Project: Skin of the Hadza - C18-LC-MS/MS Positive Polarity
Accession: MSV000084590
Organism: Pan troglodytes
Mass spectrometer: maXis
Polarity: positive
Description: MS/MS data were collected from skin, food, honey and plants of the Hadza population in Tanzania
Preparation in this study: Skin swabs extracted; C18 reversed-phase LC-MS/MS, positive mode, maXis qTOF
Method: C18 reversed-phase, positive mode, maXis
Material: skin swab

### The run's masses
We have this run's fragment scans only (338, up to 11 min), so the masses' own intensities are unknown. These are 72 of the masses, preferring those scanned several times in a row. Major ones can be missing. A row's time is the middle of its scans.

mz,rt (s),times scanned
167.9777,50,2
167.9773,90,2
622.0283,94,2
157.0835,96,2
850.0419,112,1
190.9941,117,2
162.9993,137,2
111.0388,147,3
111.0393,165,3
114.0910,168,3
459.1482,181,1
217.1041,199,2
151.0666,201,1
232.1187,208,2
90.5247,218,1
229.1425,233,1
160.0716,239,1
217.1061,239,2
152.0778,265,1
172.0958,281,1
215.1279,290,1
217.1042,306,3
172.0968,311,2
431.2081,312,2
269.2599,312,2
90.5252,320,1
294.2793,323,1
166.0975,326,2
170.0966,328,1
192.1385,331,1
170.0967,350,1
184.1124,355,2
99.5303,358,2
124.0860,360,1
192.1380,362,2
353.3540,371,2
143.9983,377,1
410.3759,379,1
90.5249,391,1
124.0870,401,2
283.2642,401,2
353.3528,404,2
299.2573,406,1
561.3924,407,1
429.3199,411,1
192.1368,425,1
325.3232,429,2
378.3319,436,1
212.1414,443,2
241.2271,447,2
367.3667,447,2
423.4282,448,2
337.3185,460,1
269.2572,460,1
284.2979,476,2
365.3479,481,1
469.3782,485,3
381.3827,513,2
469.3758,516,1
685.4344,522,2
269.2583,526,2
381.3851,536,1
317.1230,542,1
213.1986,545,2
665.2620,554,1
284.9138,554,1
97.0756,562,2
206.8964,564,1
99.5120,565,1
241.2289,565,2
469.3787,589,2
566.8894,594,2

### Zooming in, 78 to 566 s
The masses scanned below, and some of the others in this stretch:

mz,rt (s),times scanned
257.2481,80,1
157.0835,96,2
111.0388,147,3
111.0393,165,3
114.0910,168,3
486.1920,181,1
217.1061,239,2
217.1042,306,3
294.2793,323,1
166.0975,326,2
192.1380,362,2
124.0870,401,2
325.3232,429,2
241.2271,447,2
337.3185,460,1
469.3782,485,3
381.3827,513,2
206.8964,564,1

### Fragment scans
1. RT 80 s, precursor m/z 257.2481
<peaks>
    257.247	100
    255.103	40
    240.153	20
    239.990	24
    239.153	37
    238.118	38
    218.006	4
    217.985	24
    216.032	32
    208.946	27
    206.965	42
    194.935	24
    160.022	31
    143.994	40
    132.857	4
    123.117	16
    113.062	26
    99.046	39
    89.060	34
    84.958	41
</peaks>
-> Fragments with one fitting formula: 89.060 C4H9O2+. Often a marker: 89.060 (polyethylene glycol unit); isomers are possible. No confident formula. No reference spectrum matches.

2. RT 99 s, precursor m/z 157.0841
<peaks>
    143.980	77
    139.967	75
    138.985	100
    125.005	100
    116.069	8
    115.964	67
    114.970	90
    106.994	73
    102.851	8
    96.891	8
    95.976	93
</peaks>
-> Tentative composition C6H14NaO3+. The call may need more than this one scan. Some main peaks are unassigned, so the spectrum may be mixed.

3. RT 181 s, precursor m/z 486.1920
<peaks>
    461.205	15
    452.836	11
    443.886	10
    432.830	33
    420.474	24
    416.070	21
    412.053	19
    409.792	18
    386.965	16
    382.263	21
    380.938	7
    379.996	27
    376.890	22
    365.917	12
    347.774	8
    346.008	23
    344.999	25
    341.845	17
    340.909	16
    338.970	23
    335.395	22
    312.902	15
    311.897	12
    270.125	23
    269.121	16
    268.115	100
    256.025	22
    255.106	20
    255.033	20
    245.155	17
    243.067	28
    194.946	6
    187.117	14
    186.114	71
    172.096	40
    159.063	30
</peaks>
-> Formula candidates: C29H28NO6+, score 0.25. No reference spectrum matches.

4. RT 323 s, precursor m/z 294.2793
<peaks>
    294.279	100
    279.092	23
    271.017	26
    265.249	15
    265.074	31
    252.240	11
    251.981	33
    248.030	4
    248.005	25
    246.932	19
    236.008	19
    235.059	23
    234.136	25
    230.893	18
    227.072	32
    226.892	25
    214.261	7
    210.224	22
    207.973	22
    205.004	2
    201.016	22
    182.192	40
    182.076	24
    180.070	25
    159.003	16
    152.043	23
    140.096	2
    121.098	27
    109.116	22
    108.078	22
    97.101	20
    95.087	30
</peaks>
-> Tentative composition C19H36NO+. Some main peaks are unassigned, so the spectrum may be mixed.

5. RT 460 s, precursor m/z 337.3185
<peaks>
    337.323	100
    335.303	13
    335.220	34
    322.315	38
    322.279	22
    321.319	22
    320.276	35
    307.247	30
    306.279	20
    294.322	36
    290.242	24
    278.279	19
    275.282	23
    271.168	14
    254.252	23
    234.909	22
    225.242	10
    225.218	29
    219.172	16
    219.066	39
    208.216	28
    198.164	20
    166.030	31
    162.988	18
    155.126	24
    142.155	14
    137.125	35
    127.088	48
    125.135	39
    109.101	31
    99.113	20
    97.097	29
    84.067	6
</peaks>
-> Fragments with one fitting formula: 127.088 C6H11N2O+, 109.101 C8H13+. No confident formula. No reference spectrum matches.

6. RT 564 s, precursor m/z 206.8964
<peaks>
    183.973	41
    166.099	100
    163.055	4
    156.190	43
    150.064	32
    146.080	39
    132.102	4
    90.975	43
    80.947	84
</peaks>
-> Tentative composition C5HBrKN2+. Some main peaks are unassigned, so the spectrum may be mixed.

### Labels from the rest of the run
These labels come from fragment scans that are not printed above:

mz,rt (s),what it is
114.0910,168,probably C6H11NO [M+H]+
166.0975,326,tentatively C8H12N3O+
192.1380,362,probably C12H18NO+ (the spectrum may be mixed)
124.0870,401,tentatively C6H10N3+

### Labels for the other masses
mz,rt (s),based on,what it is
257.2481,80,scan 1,unknown
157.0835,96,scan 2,tentatively C6H14NaO3+ (the spectrum may be mixed)
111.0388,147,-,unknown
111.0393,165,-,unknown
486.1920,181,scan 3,unknown
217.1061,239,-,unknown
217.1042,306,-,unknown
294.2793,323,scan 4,tentatively C19H36NO+ (the spectrum may be mixed)
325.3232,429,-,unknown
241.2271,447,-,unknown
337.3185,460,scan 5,unknown
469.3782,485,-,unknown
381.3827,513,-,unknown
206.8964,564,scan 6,tentatively C5HBrKN2+ (the spectrum may be mixed)